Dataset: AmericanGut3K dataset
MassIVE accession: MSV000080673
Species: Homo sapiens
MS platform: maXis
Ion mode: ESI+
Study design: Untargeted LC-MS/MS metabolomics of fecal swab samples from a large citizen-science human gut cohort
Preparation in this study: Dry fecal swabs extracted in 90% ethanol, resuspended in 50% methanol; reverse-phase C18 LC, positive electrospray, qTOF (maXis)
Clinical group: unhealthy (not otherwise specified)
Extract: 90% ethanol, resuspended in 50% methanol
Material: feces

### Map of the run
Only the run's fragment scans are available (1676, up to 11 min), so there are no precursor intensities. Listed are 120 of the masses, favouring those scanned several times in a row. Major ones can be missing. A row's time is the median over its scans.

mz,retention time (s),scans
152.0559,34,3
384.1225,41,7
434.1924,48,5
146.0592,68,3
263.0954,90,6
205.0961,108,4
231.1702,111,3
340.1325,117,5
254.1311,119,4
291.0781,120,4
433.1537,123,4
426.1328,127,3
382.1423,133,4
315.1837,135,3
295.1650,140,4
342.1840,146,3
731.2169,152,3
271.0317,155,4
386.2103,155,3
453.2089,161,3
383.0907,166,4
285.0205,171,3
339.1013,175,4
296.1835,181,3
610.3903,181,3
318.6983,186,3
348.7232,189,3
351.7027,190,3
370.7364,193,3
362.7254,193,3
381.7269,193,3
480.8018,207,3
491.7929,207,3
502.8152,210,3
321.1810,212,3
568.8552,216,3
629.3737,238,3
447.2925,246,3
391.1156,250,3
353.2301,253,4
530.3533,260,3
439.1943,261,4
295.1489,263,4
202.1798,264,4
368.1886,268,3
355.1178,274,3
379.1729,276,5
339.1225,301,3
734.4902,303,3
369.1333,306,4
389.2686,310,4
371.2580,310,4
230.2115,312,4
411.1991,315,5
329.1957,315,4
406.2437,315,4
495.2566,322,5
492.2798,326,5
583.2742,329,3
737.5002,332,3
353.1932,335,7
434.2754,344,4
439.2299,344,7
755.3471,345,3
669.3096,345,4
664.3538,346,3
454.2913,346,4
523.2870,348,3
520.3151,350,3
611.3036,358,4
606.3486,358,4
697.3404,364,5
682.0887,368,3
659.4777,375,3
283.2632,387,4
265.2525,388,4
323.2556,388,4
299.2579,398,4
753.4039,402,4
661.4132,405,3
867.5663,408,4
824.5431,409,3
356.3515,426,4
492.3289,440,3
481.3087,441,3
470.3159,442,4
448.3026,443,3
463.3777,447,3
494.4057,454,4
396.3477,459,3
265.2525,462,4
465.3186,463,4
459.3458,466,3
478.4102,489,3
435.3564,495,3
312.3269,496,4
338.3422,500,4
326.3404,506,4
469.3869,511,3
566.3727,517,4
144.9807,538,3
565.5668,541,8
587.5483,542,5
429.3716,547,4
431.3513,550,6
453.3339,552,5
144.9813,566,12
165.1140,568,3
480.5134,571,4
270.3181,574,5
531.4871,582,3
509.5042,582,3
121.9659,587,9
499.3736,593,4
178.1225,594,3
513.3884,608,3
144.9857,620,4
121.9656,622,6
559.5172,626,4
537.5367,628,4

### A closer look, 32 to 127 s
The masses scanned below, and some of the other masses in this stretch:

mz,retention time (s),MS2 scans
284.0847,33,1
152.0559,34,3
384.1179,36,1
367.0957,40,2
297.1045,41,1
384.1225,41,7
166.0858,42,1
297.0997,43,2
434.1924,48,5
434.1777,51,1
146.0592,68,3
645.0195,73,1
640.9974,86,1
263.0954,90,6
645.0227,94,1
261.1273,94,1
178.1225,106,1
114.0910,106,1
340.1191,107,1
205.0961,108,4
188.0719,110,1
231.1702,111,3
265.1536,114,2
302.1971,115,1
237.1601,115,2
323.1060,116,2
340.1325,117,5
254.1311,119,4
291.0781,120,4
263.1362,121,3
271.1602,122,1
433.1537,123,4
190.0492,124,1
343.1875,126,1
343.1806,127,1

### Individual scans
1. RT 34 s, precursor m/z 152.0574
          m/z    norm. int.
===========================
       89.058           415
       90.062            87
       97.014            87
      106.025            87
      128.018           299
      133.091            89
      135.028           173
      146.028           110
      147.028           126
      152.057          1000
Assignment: The ion is C5H6N5O+. This scan alone may not settle the call.

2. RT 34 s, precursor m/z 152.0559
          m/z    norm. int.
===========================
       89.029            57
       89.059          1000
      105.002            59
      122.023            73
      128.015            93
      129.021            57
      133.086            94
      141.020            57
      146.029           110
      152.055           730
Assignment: The ion is C5H6N5O+. This scan alone may not settle the call. Much of the strong signal is not assigned to this ion.

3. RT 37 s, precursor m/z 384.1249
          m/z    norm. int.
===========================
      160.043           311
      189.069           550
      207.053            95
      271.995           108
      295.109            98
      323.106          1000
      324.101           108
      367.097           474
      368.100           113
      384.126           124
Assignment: Best ion formula, uncertain: C16H22N3O6S+. Estimated probability 0.71.
Fragment ions:
  271.995: C8H6N3O6S+ (C8H16 lost)
  295.109: C14H19N2O3S+ (C2H3NO3 lost)
  323.106: C15H19N2O4S+ (CH3NO2 lost)
  324.101: C14H18N3O4S+ (C2H4O2 lost)
  384.126: C16H22N3O6S+ (precursor)

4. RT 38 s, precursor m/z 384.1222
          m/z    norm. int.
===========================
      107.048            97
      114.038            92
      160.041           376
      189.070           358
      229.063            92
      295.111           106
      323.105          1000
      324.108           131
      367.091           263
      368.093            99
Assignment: Best ion formula, uncertain: C16H22N3O6S+. Estimated probability 0.71.
Fragment ions:
  114.038: C5H8NS+
  160.041: C6H10NO2S+
  229.063: C9H13N2O3S+ (C7H9NO3 lost)
  295.111: C14H19N2O3S+ (C2H3NO3 lost)
  323.105: C15H19N2O4S+ (CH3NO2 lost)

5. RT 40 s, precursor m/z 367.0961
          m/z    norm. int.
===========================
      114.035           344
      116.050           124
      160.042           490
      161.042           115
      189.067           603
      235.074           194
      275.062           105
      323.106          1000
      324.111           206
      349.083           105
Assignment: Best ion formula, uncertain: C16H19N2O6S+. Estimated probability 0.58.
Possible structures for C16H18N2O6S [M+H]+ (probability):
  0.18 4-Hydroxypenicillin V, CC1(C)SC2C(NC(=O)COc3ccc(O)cc3)C(=O)N2C1C(=O)O
  0.05 CC1(C)SC(C(NC(=O)C(=O)c2ccccc2)C(=O)O)NC1C(=O)O (in silico)
  0.77 other
Fragment ions:
  116.050: C8H6N+
  160.042: C6H10NO2S+
  161.042: C10H9S+
  235.074: C8H15N2O4S+ (C8H4O2 lost)
  275.062: C14H13NO3S+•
  323.106: C15H19N2O4S+ (CO2 lost)
  349.083: C16H17N2O5S+ (H2O lost)

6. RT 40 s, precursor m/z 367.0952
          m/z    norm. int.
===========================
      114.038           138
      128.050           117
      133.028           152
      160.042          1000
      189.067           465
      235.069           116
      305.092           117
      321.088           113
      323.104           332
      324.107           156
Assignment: C16H19N2O6S+; most likely C16H18N2O6S as [M+H]+. No structure assigned. Estimated probability 0.92.
Fragment ions:
  128.050: C9H6N+
  133.028: C8H5O2+
  160.042: C6H10NO2S+
  321.088: C15H17N2O4S+ (CH2O2 lost)
  323.104: C15H19N2O4S+ (CO2 lost)

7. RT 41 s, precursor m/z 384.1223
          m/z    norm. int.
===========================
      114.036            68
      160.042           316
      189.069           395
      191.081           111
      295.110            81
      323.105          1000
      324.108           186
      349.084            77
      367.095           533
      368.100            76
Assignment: Elutes with scan 6, and the two masses fit one molecule, C16H18N2O6S, as [M+H]+ there and [M+NH4]+ here. The ion is then C16H22N3O6S+.
Fragment ions:
  114.036: C5H8NS+
  160.042: C6H10NO2S+
  191.081: C10H11N2O2+ (C6H11NO4S lost)
  295.110: C14H19N2O3S+ (C2H3NO3 lost)
  323.105: C15H19N2O4S+ (CH3NO2 lost)
  349.084: C16H17N2O5S+ (H2O + NH3 lost)
  367.095: C16H19N2O6S+ (NH3 lost)

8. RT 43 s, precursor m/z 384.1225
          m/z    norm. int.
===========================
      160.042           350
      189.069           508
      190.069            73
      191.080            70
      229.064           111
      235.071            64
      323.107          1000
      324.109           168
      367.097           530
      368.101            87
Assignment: Appears at about the same time as scan 6, and together they fit one molecule, C16H18N2O6S, as [M+H]+ there and [M+NH4]+ here. That would make the ion C16H22N3O6S+.
Fragment ions:
  160.042: C6H10NO2S+
  190.069: C11H12NS+ (C5H10N2O6 lost)
  191.080: C10H11N2O2+ (C6H11NO4S lost)
  229.064: C9H13N2O3S+ (C7H9NO3 lost)
  235.071: C11H11N2O4+ (C5H11NO2S lost)
  323.107: C15H19N2O4S+ (CH3NO2 lost)
  367.097: C16H19N2O6S+ (NH3 lost)

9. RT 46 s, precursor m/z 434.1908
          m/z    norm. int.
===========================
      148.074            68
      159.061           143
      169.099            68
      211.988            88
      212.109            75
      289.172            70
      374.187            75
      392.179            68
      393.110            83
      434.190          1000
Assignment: Best ion formula, uncertain: C25H28N3O2S+. This scan alone may not settle the call.

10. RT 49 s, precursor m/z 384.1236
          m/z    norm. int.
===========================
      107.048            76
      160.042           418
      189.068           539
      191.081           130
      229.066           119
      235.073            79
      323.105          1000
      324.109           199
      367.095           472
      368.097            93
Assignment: Comes out with scan 6, and the two masses fit one molecule, C16H18N2O6S, as [M+H]+ there and [M+NH4]+ here. That would make the ion C16H22N3O6S+.
Fragment ions:
  107.048: C7H7O+
  160.042: C6H10NO2S+
  191.081: C10H11N2O2+ (C6H11NO4S lost)
  229.066: C12H11N3S+•
  235.073: C8H15N2O4S+ (C8H7NO2 lost)
  323.105: C15H19N2O4S+ (CH3NO2 lost)
  367.095: C16H19N2O6S+ (NH3 lost)

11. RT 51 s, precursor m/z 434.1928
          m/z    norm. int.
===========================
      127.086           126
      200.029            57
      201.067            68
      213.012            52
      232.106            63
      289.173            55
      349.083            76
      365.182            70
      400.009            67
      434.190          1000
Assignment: Best ion formula, uncertain: C25H28N3O2S+. This scan alone may not settle the call.

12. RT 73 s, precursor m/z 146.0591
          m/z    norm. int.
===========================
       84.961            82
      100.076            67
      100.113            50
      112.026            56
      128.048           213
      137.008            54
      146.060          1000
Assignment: The ion is C9H8NO+. This scan alone may not settle the call.

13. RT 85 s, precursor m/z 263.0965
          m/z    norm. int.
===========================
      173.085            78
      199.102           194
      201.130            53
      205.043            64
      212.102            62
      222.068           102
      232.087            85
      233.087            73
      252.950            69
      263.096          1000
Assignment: Best ion formula, uncertain: C12H15N4OS+.

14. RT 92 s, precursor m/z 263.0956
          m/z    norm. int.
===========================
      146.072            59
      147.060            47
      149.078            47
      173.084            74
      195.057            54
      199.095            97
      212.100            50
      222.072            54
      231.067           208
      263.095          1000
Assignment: Best ion formula, uncertain: C12H15N4OS+. This scan alone may not settle the call.

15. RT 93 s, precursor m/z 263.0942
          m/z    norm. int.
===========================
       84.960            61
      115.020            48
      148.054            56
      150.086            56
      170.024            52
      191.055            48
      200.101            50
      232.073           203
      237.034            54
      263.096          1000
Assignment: Best ion formula, uncertain: C12H15N4OS+. This scan alone may not settle the call.

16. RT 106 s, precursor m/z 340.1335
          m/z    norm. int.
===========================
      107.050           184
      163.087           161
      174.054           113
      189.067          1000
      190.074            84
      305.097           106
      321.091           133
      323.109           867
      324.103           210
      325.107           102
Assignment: Best ion formula, uncertain: C15H22N3O4S+. This scan alone may not settle the call.

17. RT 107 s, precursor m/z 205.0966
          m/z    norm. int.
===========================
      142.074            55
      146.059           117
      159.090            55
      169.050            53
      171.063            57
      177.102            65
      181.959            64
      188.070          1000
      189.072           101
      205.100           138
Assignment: Likely Tryptophan, NC(Cc1c[nH]c2ccccc12)C(=O)O (C11H12N2O2, [M+H]+). Estimated probability 0.89. Class: Indoles and derivatives.
Possible structures for C11H12N2O2 [M+H]+ (probability):
  0.89 Tryptophan, NC(Cc1c[nH]c2ccccc12)C(=O)O
  0.11 other
Fragment ions:
  146.059: C9H8NO+ (C2H5NO lost)
  188.070: C11H10NO2+ (NH3 lost)

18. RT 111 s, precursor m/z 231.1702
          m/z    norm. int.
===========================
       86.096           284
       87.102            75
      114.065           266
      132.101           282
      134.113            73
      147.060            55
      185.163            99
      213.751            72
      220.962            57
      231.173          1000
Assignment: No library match. Formula: undetermined. Low-mass fragments fit 86.096 C5H12N+.

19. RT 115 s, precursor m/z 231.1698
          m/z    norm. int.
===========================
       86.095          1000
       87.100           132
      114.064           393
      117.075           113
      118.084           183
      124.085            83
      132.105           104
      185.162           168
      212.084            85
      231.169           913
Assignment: C11H23N2O3+; most likely C11H22N2O3 as [M+H]+. No structure assigned.

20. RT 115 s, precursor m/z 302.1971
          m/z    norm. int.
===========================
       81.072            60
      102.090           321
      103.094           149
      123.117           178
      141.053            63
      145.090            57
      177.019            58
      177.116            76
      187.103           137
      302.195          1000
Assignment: Best ion formula, uncertain: C15H28NO5+. This scan alone may not settle the call.

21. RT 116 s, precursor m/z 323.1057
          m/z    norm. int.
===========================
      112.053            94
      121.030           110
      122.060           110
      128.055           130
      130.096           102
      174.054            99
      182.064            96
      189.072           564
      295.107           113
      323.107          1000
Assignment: The ion is C15H19N2O4S+. This ion alone may not settle the call.

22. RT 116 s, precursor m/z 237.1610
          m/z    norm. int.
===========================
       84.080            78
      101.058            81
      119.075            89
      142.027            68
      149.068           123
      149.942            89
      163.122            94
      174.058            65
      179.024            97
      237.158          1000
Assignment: Best ion formula, uncertain: C13H21N2O2+. This scan alone may not settle the call.

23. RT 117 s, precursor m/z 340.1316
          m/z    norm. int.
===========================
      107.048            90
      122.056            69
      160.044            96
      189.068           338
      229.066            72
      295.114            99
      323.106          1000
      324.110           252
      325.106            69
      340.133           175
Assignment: Tentatively CC1(C)SC(CNC(=O)C(N)c2ccc(O)cc2)NC1C(=O)O (C15H21N3O4S, [M+H]+). Estimated probability 0.69. Class: Carboxylic acids and derivatives.
Possible structures for C15H21N3O4S [M+H]+ (probability):
  0.69 CC1(C)SC(CNC(=O)C(N)c2ccc(O)cc2)NC1C(=O)O
  0.31 other
Fragment ions:
  107.048: C7H7O+
  189.068: C7H13N2O2S+ (C8H9NO2 lost)
  323.106: C15H19N2O4S+ (NH3 lost)
  340.133: C15H22N3O4S+ (precursor)

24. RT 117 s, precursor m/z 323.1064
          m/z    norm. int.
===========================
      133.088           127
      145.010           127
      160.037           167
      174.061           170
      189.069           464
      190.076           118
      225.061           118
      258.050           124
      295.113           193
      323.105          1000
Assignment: Comes out with scan 23, and the two masses fit one molecule, C15H21N3O4S, as [M+H]+ there and [M+H-NH3]+ here. So this ion is probably C15H19N2O4S+.
Fragment ions:
  145.010: C9H5S+ (C6H14N2O4 lost)
  189.069: C7H13N2O2S+ (C8H6O2 lost)
  225.061: C14H11NS+•
  323.105: C15H19N2O4S+ (precursor)

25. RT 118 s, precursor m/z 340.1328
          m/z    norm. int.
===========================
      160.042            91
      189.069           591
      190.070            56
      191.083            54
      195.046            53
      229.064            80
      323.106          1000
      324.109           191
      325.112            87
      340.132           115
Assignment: Tentatively CC1(C)SC(CNC(=O)C(N)c2ccc(O)cc2)NC1C(=O)O (C15H21N3O4S, [M+H]+). Estimated probability 0.69. Class: Carboxylic acids and derivatives.
Possible structures for C15H21N3O4S [M+H]+ (probability):
  0.69 CC1(C)SC(CNC(=O)C(N)c2ccc(O)cc2)NC1C(=O)O
  0.31 other
Fragment ions:
  160.042: C6H10NO2S+ (C9H12N2O2 lost)
  189.069: C7H13N2O2S+ (C8H9NO2 lost)
  229.064: C9H13N2O3S+ (C6H9NO lost)
  323.106: C15H19N2O4S+ (NH3 lost)
  340.132: C15H22N3O4S+ (precursor)

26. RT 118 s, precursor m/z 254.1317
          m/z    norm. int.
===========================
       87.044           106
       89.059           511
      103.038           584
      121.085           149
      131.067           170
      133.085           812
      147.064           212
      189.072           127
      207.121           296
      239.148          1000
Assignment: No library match. Formula: undetermined. Low-mass fragments fit 121.085 C5H13O3+.

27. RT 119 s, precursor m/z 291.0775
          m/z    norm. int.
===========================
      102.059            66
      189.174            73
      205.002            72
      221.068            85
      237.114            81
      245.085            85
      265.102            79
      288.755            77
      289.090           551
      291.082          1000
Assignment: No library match. Formula: undetermined.

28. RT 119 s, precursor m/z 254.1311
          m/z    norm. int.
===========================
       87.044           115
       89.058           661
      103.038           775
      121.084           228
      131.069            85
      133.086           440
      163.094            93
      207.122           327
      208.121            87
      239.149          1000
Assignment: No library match. Formula: undetermined.

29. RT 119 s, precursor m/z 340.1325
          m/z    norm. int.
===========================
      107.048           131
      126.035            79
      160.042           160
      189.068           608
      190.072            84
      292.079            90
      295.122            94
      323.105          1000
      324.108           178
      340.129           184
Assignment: Tentatively CC1(C)SC(CNC(=O)C(N)c2ccc(O)cc2)NC1C(=O)O (C15H21N3O4S, [M+H]+). Estimated probability 0.69. Class: Carboxylic acids and derivatives.
Possible structures for C15H21N3O4S [M+H]+ (probability):
  0.69 CC1(C)SC(CNC(=O)C(N)c2ccc(O)cc2)NC1C(=O)O
  0.31 other
Fragment ions:
  107.048: C7H7O+
  160.042: C6H10NO2S+ (C9H12N2O2 lost)
  189.068: C7H13N2O2S+ (C8H9NO2 lost)
  323.105: C15H19N2O4S+ (NH3 lost)
  340.129: C15H22N3O4S+ (precursor)

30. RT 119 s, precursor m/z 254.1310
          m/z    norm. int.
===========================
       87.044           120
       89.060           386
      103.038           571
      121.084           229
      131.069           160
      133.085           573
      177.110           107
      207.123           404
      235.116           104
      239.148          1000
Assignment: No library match. Formula: undetermined.

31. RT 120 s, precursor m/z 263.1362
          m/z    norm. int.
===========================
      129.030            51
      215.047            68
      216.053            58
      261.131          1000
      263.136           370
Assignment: Best ion formula, uncertain: C12H20N2NaO3+. This ion alone may not settle the call.

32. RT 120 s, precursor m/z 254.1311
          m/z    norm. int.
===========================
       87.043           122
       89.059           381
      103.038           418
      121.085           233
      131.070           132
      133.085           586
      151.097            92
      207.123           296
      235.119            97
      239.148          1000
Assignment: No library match. Formula: undetermined.

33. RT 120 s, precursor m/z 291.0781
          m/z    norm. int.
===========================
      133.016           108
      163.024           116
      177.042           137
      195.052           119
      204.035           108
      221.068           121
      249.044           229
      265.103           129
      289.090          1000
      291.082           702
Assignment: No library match. Formula: undetermined.

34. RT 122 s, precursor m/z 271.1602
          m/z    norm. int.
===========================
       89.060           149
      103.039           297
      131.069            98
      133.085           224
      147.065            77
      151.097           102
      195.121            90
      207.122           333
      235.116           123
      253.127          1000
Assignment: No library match. Formula: undetermined.

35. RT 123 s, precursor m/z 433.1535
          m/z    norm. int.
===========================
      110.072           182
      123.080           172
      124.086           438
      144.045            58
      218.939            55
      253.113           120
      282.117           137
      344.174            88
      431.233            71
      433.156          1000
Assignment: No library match. Formula candidates: C20H25N4O5S+, score 0.09.

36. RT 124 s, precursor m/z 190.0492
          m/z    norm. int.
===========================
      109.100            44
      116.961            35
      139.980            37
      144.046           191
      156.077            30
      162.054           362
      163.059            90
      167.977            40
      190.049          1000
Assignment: The ion is C10H8NO3+. This scan alone may not settle the call.

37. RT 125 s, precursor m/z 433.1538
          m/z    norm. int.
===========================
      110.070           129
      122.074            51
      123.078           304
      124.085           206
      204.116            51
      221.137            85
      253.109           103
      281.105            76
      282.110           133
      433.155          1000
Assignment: Best ion formula, uncertain: C20H25N4O5S+.

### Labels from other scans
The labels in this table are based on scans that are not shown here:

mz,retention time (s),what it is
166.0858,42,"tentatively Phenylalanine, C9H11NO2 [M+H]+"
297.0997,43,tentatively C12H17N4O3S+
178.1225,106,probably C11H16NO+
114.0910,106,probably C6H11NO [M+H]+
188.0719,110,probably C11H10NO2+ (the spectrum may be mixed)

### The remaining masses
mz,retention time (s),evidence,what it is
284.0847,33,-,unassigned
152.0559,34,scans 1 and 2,probably C5H6N5O+
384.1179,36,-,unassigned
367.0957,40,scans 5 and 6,probably C16H18N2O6S [M+H]+
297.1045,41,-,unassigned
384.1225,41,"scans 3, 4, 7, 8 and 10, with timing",probably [M+NH4]+ of the molecule that gives 367.0957 (C16H18N2O6S)
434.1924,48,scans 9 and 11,tentatively C25H28N3O2S+
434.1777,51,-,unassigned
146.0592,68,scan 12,probably C9H8NO+
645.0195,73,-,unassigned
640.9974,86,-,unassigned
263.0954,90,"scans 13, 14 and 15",tentatively C12H15N4OS+
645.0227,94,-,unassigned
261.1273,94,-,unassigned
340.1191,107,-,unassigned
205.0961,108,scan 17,"likely Tryptophan, C11H12N2O2 [M+H]+"
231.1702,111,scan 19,probably C11H22N2O3 [M+H]+
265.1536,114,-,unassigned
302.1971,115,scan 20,tentatively C15H28NO5+
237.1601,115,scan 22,tentatively C13H21N2O2+
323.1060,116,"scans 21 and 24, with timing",probably [M+H-NH3]+ of the molecule that gives 340.1325 (tentatively CC1(C)SC(CNC(=O)C(N)c2ccc(O)cc2)NC1C(=O)O)
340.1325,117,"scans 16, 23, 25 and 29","tentatively CC1(C)SC(CNC(=O)C(N)c2ccc(O)cc2)NC1C(=O)O, C15H21N3O4S [M+H]+"
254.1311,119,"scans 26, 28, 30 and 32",unassigned
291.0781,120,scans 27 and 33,unassigned
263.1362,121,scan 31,tentatively C12H20N2NaO3+
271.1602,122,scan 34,unassigned
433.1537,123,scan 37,tentatively C20H25N4O5S+
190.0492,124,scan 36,probably C10H8NO3+
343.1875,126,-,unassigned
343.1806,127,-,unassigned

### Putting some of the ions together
- At 40 s, 2 masses probably come from one molecule, C16H18N2O6S: 367.0957 [M+H]+ and 384.1225 [M+NH4]+.
- At 117 s, 2 masses probably come from one molecule, tentatively CC1(C)SC(CNC(=O)C(N)c2ccc(O)cc2)NC1C(=O)O (C15H21N3O4S): 340.1325 [M+H]+ and 323.1060 [M+H-NH3]+.